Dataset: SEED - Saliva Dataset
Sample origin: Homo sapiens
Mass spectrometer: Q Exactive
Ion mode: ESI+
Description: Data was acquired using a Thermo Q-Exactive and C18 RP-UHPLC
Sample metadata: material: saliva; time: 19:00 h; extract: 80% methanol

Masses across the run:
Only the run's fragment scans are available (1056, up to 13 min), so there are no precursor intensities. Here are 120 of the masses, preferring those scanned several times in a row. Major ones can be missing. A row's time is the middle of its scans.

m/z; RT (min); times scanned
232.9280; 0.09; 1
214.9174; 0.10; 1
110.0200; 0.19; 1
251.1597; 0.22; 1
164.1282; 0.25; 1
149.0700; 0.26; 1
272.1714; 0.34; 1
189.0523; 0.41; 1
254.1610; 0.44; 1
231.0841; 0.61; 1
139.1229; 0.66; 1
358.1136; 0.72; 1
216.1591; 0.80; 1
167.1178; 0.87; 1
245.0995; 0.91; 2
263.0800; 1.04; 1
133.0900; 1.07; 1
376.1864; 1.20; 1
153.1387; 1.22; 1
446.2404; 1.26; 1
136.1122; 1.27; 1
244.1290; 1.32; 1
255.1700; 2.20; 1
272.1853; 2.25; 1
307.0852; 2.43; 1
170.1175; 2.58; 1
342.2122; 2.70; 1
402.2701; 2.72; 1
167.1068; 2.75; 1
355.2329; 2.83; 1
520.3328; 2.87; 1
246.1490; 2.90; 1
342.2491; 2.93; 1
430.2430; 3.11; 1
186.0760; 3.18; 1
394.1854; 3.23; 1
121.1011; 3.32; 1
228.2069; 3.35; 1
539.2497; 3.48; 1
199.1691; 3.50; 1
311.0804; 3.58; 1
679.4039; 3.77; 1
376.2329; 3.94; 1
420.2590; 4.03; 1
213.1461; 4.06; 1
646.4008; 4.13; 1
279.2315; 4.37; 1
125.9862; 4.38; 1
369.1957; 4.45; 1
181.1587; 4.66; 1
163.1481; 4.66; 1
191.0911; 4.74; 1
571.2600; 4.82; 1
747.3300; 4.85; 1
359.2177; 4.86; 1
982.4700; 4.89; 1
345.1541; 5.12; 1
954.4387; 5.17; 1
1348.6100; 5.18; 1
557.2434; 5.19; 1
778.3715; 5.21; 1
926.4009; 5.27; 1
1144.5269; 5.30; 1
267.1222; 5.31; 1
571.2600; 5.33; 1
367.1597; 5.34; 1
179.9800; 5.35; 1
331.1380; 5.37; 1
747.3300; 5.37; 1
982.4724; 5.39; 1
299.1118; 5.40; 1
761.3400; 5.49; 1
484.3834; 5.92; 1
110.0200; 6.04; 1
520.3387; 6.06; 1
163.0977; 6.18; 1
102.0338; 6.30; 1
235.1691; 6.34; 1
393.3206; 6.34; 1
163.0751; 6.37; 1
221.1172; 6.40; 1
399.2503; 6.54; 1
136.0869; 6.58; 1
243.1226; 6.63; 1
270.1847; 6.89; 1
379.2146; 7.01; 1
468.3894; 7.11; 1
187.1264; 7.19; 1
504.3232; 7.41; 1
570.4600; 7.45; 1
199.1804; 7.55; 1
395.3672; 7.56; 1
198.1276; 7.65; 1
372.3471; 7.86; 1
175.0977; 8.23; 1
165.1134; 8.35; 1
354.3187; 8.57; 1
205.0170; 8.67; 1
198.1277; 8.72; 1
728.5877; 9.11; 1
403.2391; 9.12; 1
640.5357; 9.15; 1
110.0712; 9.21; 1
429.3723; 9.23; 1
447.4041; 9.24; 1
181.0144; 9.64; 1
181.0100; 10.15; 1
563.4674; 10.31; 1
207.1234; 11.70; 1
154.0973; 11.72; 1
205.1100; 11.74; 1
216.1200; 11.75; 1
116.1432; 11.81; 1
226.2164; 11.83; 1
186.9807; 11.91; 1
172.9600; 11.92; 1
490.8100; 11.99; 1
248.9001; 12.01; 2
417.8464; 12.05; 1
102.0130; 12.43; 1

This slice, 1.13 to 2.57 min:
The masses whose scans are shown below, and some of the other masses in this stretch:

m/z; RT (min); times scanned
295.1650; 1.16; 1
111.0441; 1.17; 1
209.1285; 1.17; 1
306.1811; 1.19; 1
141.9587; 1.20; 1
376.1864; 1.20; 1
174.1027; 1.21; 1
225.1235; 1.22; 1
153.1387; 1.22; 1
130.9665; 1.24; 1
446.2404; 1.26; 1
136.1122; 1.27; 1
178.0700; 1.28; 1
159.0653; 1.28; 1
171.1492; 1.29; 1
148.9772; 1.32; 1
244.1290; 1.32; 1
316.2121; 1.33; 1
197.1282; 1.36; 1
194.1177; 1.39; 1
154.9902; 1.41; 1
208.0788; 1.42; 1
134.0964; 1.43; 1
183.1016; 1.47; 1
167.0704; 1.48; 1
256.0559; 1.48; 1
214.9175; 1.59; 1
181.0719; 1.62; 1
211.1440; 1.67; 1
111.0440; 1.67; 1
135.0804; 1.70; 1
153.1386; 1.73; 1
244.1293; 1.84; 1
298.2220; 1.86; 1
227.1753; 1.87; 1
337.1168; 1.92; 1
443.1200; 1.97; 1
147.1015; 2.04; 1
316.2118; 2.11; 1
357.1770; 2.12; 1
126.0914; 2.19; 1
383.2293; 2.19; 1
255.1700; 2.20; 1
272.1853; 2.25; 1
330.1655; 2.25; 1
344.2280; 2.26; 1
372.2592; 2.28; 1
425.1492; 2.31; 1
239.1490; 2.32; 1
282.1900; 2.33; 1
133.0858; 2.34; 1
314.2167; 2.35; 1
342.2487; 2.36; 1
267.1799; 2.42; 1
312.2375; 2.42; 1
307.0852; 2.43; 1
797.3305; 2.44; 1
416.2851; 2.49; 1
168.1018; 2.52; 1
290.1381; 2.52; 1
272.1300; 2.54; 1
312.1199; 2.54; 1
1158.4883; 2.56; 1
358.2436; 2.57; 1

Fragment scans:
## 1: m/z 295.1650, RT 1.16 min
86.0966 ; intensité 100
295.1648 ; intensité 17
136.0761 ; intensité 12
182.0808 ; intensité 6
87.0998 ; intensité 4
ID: [M+H]+ of C15H22N2O4; a weak lead is H-Leu-Tyr-OH, CC(C)CC(N)C(=O)NC(Cc1ccc(O)cc1)C(=O)O or something close to it. Likely class: Carboxylic acids and derivatives.
Annotated peaks: 295.1648 C15H23N2O4+ (precursor) | 182.0808 C9H12NO3+ | 136.0761 C8H10NO+ | 86.0966 C5H12N+

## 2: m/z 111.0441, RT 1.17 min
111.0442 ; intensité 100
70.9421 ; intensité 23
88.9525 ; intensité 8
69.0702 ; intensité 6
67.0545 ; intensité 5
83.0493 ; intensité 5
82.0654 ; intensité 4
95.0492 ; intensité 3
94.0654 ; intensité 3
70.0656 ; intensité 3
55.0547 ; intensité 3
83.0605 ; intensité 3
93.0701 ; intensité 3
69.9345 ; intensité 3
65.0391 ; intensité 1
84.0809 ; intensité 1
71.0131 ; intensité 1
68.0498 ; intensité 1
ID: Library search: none. No confident formula. Neutral losses: CO to 83.0493, CO2 to 67.0545. Small ions: 95.0492 C6H7O+, 83.0493 C5H7O+, 71.0131 C3H3O2+, 67.0545 C5H7+, 65.0391 C5H5+, 55.0547 C4H7+.

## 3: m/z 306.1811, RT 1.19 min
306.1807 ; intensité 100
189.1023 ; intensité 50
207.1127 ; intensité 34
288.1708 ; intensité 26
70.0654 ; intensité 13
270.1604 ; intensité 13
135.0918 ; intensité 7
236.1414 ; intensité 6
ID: Likely formula C16H23N3O3 ([M+H]+, ion C16H24N3O3+).
Annotated peaks: 306.1807 C16H24N3O3+ (precursor) | 288.1708 C16H22N3O2+ | 270.1604 C16H20N3O+ | 236.1414 C14H20O3+• | 207.1127 C11H15N2O2+ | 189.1023 C11H13N2O+ | 135.0918 C8H11N2+ | 70.0654 C4H8N+

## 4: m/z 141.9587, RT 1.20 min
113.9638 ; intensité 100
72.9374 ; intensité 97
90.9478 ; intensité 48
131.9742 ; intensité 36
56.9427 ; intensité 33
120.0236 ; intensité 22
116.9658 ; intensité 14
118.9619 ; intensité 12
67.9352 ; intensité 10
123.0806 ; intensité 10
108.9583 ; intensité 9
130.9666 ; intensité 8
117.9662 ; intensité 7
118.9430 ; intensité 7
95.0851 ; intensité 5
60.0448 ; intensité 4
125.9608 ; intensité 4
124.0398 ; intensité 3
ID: Likely inorganic or metal-containing ion.

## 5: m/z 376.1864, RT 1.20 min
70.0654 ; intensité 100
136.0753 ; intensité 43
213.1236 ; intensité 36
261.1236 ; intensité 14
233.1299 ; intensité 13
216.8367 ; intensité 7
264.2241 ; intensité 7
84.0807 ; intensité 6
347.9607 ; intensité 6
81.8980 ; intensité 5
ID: [M+H]+ of C19H25N3O5; probably Tyr-Pro-Pro, NC(Cc1ccc(O)cc1)C(=O)N1CCCC1C(=O)N1CCCC1C(=O)O or a near isomer. Likely class: Polypeptides.
Annotated peaks: 261.1236 C14H17N2O3+ | 213.1236 C10H17N2O3+ | 136.0753 C8H10NO+ | 84.0807 C5H10N+ | 70.0654 C4H8N+

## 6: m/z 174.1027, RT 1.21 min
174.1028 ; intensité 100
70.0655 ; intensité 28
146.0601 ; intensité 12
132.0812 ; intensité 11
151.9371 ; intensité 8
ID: Likely formula C10H11N3 ([M+H]+, ion C10H12N3+). A better scan would help confirm this.
Possible structures for C10H11N3 [M+H]+ (probability): 4,7-dimethylquinazolin-2-amine, Cc1ccc2c(C)nc(N)nc2c1 (4%) | 1,2-dimethylquinazolin-4-imine, Cc1nc(=N)c2ccccc2n1C (4%) | C=CNC1=NC=C(CC#N)C1=CC (3%) | none of these (89%)
Annotated peaks: 174.1028 C10H12N3+ (precursor) | 132.0812 C9H10N+ | 70.0655 C4H8N+

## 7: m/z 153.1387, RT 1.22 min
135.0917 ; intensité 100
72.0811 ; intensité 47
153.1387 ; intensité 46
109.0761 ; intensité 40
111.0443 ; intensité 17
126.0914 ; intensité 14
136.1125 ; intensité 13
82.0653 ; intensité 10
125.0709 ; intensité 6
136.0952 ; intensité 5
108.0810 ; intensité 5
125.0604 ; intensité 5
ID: Ion formula C9H17N2+; adduct and structure open.

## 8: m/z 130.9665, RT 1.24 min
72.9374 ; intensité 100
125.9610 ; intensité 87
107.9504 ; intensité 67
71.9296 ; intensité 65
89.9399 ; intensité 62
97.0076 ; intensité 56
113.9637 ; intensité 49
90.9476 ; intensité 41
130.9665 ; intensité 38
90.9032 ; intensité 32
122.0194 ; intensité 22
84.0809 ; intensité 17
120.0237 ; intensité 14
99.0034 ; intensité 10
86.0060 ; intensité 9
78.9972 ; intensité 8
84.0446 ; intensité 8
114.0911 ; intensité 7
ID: Probably not a sample metabolite as such: iron adduct ion, FeC2H5NO2+.

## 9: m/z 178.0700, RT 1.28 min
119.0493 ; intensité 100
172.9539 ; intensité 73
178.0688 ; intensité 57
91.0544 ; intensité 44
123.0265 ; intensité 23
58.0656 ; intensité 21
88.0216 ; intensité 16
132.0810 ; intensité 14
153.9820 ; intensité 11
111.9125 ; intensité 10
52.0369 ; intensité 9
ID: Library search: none. No confident formula. Small ions: 132.0810 C9H10N+, 91.0544 C7H7+, 58.0656 C3H8N+.

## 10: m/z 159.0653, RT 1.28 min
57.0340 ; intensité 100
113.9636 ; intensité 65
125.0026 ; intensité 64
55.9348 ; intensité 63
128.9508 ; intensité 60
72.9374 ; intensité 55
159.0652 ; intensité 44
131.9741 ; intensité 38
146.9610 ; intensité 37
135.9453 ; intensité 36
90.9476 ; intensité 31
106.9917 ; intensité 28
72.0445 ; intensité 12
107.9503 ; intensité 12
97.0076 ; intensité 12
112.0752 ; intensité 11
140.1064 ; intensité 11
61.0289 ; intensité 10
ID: Tentative composition C7H11O4+. A better scan would help confirm this.

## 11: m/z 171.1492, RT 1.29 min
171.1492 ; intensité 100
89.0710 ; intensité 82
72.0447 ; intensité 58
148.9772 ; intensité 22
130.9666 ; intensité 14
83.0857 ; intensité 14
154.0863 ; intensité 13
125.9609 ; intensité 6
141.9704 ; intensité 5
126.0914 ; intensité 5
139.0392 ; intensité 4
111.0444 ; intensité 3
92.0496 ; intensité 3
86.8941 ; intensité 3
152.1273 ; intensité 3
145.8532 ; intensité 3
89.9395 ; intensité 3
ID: [M+H]+ of C9H18N2O; best candidate, uncertain: 3-Cyclohexyl-1,1-dimethylurea, CN(C)C(=O)NC1CCCCC1.
Possible structures for C9H18N2O [M+H]+ (probability): 3-Cyclohexyl-1,1-dimethylurea, CN(C)C(=O)NC1CCCCC1 (59%) | none of these (41%)
Annotated peaks: 171.1492 C9H19N2O+ (precursor) | 126.0914 C7H12NO+ | 89.0710 C3H9N2O+ | 83.0857 C6H11+ | 72.0447 C3H6NO+

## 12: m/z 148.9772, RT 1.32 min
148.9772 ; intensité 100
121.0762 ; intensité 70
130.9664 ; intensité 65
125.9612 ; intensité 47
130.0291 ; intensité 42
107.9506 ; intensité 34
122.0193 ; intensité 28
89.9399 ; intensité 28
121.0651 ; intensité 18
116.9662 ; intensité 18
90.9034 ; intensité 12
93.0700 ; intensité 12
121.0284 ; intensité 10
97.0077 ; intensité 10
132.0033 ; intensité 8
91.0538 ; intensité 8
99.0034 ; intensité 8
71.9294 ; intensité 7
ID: Probably not a sample metabolite as such: iron adduct ion, FeC2H7NO3+.

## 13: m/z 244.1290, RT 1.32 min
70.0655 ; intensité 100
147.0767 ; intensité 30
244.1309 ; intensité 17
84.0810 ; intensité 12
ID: Likely formula C10H17N3O4 ([M+H]+, ion C10H18N3O4+). Likely class: Carboxylic acids and derivatives.
Possible structures for C10H17N3O4 [M+H]+ (probability): Pro-Gln, NC(=O)CCC(NC(=O)C1CCCN1)C(=O)O (12%) | Pro-Gly-Ala, CC(NC(=O)CNC(=O)C1CCCN1)C(=O)O (8%) | COC(=O)CNC(=O)CNC(=O)C1CCCN1 (in silico) (7%) | NC(=O)C(CCC(=O)O)NC(=O)C1CCCN1 (3%) | none of these (70%)
Annotated peaks: 244.1309 C10H18N3O4+ (precursor) | 147.0767 C5H11N2O3+ | 84.0810 C5H10N+ | 70.0655 C4H8N+

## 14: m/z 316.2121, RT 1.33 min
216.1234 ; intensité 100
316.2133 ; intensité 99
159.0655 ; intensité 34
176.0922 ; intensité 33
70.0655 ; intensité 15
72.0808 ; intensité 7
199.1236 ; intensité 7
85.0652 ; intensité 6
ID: [M+H]+ of C16H29NO5; best candidate, uncertain: COC(=O)CCC(=O)OCCN1C(C)(C)CC(O)CC1(C)C.
Possible structures for C16H29NO5 [M+H]+ (probability): COC(=O)CCC(=O)OCCN1C(C)(C)CC(O)CC1(C)C (63%) | C=C(CC(=O)OC)OOCCN1C(C)(C)CC(O)CC1(C)C (6%) | COC(=O)CCC(=O)OCCN1C(C)(C)CCC(O)C1(C)C (3%) | none of these (28%)
Annotated peaks: 316.2133 C16H30NO5+ (precursor) | 216.1234 C10H18NO4+ | 176.0922 C7H14NO4+ | 159.0655 C7H11O4+ | 85.0652 C5H9O+ | 72.0808 C4H10N+ | 70.0655 C4H8N+

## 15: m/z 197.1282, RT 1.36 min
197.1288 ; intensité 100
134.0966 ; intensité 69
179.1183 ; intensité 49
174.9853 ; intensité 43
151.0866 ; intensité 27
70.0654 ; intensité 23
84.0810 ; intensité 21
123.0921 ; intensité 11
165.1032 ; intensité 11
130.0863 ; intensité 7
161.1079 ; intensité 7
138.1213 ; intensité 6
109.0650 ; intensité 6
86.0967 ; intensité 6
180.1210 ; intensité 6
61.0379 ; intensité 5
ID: Likely formula C10H16N2O2 ([M+H]+, ion C10H17N2O2+).
Possible structures for C10H16N2O2 [M+H]+ (probability): alpha-Amino-1H-pyrrole-1-hexanoic acid, NC(CCCCn1cccc1)C(=O)O (41%) | Amyclenomycin, NC1C=CC(CCC(N)C(=O)O)C=C1 (6%) | none of these (53%)
Annotated peaks: 197.1288 C10H17N2O2+ (precursor) | 179.1183 C10H15N2O+ | 165.1032 C9H13N2O+ | 161.1079 C10H13N2+ | 151.0866 C8H11N2O+ | 134.0966 C9H12N+ | 130.0863 C6H12NO2+ | 123.0921 C7H11N2+ | 109.0650 C7H9O+ | 86.0967 C5H12N+ | 84.0810 C5H10N+ | 70.0654 C4H8N+

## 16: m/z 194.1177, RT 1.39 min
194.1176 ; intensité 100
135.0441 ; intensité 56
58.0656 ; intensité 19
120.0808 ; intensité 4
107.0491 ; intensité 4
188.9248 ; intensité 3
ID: [M]+ of C11H16NO2; best candidate, uncertain: (4-carboxyphenyl)methyl-trimethylazanium, C[N+](C)(C)Cc1ccc(C(=O)O)cc1.
Possible structures for C11H16NO2 [M]+ (probability): (4-carboxyphenyl)methyl-trimethylazanium, C[N+](C)(C)Cc1ccc(C(=O)O)cc1 (57%) | (3-carboxyphenyl)methyl-trimethylazanium, C[N+](C)(C)Cc1cccc(C(=O)O)c1 (6%) | none of these (37%)
Annotated peaks: 194.1176 C11H16NO2+ (precursor) | 135.0441 C8H7O2+ | 120.0808 C8H10N+ | 107.0491 C7H7O+ | 58.0656 C3H8N+

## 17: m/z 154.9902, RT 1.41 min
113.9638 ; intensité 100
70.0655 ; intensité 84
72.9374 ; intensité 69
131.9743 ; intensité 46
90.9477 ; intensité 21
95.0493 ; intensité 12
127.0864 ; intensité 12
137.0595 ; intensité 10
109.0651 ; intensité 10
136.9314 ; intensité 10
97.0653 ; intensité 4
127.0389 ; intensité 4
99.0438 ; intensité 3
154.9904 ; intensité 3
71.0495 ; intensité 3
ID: Probably not a sample metabolite as such: iron adduct ion, FeC4H7N2O+.

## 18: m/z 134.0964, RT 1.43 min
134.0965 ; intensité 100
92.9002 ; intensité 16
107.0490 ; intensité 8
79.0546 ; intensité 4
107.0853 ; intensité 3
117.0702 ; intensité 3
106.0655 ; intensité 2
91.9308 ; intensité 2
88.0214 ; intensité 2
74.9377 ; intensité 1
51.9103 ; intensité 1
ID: Ion formula C9H12N+; adduct and structure open.

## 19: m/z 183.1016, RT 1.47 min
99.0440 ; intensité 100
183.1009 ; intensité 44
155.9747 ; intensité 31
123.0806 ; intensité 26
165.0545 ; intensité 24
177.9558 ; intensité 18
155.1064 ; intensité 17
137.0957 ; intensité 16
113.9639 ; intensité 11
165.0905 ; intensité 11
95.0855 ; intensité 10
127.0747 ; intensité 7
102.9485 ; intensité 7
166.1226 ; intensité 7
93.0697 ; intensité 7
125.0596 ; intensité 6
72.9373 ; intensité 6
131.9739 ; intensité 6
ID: Likely formula C10H14O3 ([M+H]+, ion C10H15O3+).
Annotated peaks: 183.1009 C10H15O3+ (precursor) | 165.0905 C10H13O2+ | 155.1064 C9H15O2+ | 137.0957 C9H13O+ | 127.0747 C7H11O2+ | 125.0596 C7H9O2+ | 123.0806 C8H11O+ | 99.0440 C5H7O2+ | 95.0855 C7H11+ | 93.0697 C7H9+

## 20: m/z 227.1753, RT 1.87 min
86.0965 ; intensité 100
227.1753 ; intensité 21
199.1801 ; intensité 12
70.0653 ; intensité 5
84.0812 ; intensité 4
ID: [M+H-H2O]+ of C12H24N2O3; a weak lead is Leucylleucine, CC(C)CC(N)C(=O)NC(CC(C)C)C(=O)O or something close to it. Likely class: Carboxylic acids and derivatives.
Possible structures (probability): Leucylleucine, CC(C)CC(N)C(=O)NC(CC(C)C)C(=O)O as [M+H-H2O]+ (14%) | Cyclo(L-leucyl-leucyl), CC(C)CC1NC(=O)C(CC(C)C)NC1=O as [M+H]+ (14%) | none of these (72%)
Annotated peaks: 227.1753 C12H23N2O2+ (precursor) | 199.1801 C11H23N2O+ | 86.0965 C5H12N+ | 84.0812 C5H10N+ | 70.0653 C4H8N+

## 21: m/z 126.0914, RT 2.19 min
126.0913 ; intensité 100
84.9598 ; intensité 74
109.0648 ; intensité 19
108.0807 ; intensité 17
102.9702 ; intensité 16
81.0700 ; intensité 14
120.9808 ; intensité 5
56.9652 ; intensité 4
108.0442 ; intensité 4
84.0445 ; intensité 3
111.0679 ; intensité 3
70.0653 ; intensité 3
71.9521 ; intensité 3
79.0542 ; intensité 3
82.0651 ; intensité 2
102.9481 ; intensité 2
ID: Ion formula C7H12NO+; adduct and structure open.

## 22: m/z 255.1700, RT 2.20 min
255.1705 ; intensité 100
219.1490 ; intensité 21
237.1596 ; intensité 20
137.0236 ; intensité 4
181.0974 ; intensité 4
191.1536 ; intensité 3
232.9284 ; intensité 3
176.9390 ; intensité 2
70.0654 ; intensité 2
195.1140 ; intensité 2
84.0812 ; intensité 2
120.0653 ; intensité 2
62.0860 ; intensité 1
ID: Ion formula C13H23N2O3+; adduct and structure open.
Annotated peaks: 255.1705 C13H23N2O3+ (precursor) | 237.1596 C13H21N2O2+ | 219.1490 C13H19N2O+ | 191.1536 C12H19N2+ | 181.0974 C9H13N2O2+ | 137.0236 C7H5O3+ | 120.0653 C4H10NO3+ | 84.0812 C5H10N+ | 70.0654 C4H8N+

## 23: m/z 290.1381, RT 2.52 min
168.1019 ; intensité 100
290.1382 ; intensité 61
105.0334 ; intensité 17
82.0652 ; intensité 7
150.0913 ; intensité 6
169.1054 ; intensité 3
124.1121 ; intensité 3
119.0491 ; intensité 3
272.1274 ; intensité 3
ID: Putatively Benzoylecgonine (C16H19NO4, [M+H]+): c1ccc(C(=O)OC2CC3CCC(C2C(=O)O)N3C)cc1. Compound class: Benzenoids / Benzene and substituted derivatives.
Annotated peaks: 290.1382 C16H20NO4+ (precursor) | 272.1274 C16H18NO3+ | 168.1019 C9H14NO2+ | 150.0913 C9H12NO+ | 124.1121 C8H14N+ | 119.0491 C8H7O+ | 105.0334 C7H5O+ benzoyl | 82.0652 C5H8N+

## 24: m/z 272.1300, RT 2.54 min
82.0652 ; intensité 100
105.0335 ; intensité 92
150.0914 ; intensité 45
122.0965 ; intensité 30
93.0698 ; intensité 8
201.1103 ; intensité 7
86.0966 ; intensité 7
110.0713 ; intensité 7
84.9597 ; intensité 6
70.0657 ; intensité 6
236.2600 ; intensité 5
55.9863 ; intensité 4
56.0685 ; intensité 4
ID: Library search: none. No confident formula. Small ions: 150.0914 C9H12NO+, 122.0965 C8H12N+, 93.0698 C7H9+, 86.0966 C5H12N+, 82.0652 C5H8N+, 70.0657 C4H8N+.

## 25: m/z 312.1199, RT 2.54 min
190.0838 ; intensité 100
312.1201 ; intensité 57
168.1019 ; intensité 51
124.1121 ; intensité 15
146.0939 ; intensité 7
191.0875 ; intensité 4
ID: Appears at about the same time as scan 23, and the two masses fit one molecule, C16H19NO4, as [M+H]+ there and [M+Na]+ here. [M+Na]+ of C16H19NO4: Benzoylecgonine, CN1C2CCC1C(C(=O)O)C(OC(=O)c1ccccc1)C2. Likely class: Benzene and substituted derivatives.
Possible structures for C16H19NO4 [M+Na]+ (probability): Benzoylecgonine, CN1C2CCC1C(C(=O)O)C(OC(=O)c1ccccc1)C2 (93%) | none of these (7%)
Annotated peaks: 312.1201 C16H19NNaO4+ (precursor) | 190.0838 C9H13NNaO2+ | 168.1019 C9H14NO2+ | 146.0939 C8H13NNa+ | 124.1121 C8H14N+

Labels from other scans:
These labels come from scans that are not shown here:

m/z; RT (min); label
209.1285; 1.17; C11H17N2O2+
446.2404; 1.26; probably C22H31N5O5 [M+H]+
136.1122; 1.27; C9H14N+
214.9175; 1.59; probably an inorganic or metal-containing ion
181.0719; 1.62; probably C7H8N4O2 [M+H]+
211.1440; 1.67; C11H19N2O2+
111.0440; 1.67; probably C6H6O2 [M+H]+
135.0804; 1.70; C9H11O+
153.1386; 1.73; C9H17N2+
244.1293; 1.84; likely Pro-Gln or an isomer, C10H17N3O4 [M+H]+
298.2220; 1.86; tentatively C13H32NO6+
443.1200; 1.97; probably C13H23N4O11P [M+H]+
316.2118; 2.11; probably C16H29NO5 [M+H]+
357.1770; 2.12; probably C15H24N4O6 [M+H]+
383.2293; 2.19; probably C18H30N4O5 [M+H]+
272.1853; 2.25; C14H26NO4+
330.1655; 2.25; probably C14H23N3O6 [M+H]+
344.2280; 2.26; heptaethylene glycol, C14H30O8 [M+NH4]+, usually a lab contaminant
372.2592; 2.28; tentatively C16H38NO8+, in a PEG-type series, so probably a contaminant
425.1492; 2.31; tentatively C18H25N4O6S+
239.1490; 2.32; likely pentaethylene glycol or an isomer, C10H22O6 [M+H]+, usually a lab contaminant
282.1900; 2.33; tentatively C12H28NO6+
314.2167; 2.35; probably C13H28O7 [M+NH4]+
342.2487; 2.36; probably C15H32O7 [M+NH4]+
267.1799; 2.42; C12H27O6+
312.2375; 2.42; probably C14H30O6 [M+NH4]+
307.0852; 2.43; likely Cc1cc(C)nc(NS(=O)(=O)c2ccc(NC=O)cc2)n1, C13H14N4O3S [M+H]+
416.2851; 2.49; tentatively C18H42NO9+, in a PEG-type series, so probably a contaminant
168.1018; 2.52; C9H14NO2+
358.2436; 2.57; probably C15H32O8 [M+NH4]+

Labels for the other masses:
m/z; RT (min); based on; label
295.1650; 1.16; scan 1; tentatively H-Leu-Tyr-OH or an isomer, C15H22N2O4 [M+H]+
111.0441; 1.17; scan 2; unknown
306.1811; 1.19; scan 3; probably C16H23N3O3 [M+H]+
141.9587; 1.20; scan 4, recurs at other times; probably an inorganic or metal-containing ion (perhaps background, or a peak's tail)
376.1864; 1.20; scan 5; likely Tyr-Pro-Pro or an isomer, C19H25N3O5 [M+H]+
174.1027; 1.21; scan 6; probably C10H11N3 [M+H]+
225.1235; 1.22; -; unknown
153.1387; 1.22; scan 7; probably C9H17N2+
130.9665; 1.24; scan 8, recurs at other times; probably an iron adduct ion (perhaps background, or a peak's tail)
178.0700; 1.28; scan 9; unknown
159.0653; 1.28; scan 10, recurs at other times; tentatively C7H11O4+ (perhaps background, or a peak's tail)
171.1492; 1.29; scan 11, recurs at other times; tentatively 3-Cyclohexyl-1,1-dimethylurea, C9H18N2O [M+H]+ (perhaps background, or a peak's tail)
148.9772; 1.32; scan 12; probably an iron adduct ion
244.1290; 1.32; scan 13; probably C10H17N3O4 [M+H]+
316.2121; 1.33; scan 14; tentatively COC(=O)CCC(=O)OCCN1C(C)(C)CC(O)CC1(C)C, C16H29NO5 [M+H]+, usually a lab contaminant
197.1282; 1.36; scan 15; probably C10H16N2O2 [M+H]+
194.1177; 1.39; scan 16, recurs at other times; tentatively (4-carboxyphenyl)methyl-trimethylazanium, C11H16NO2 [M]+, usually a lab contaminant (perhaps background, or a peak's tail)
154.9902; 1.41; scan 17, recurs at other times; probably an iron adduct ion (perhaps background, or a peak's tail)
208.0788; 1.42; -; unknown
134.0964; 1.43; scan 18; probably C9H12N+
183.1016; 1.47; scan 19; probably C10H14O3 [M+H]+
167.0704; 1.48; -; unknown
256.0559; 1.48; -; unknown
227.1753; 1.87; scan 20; tentatively Leucylleucine or an isomer, C12H24N2O3 [M+H-H2O]+
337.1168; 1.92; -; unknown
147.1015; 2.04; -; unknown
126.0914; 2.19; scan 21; probably C7H12NO+
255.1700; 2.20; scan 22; C13H23N2O3+
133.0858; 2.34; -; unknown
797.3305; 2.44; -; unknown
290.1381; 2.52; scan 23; putatively Benzoylecgonine, C16H19NO4 [M+H]+
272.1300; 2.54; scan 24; unknown
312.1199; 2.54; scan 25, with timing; probably [M+Na]+ of the molecule that gives 290.1381 (putatively Benzoylecgonine)
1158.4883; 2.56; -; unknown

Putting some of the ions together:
- At 2.52 min, 2 masses probably come from one molecule, putatively Benzoylecgonine (C16H19NO4): 290.1381 [M+H]+ and 312.1199 [M+Na]+.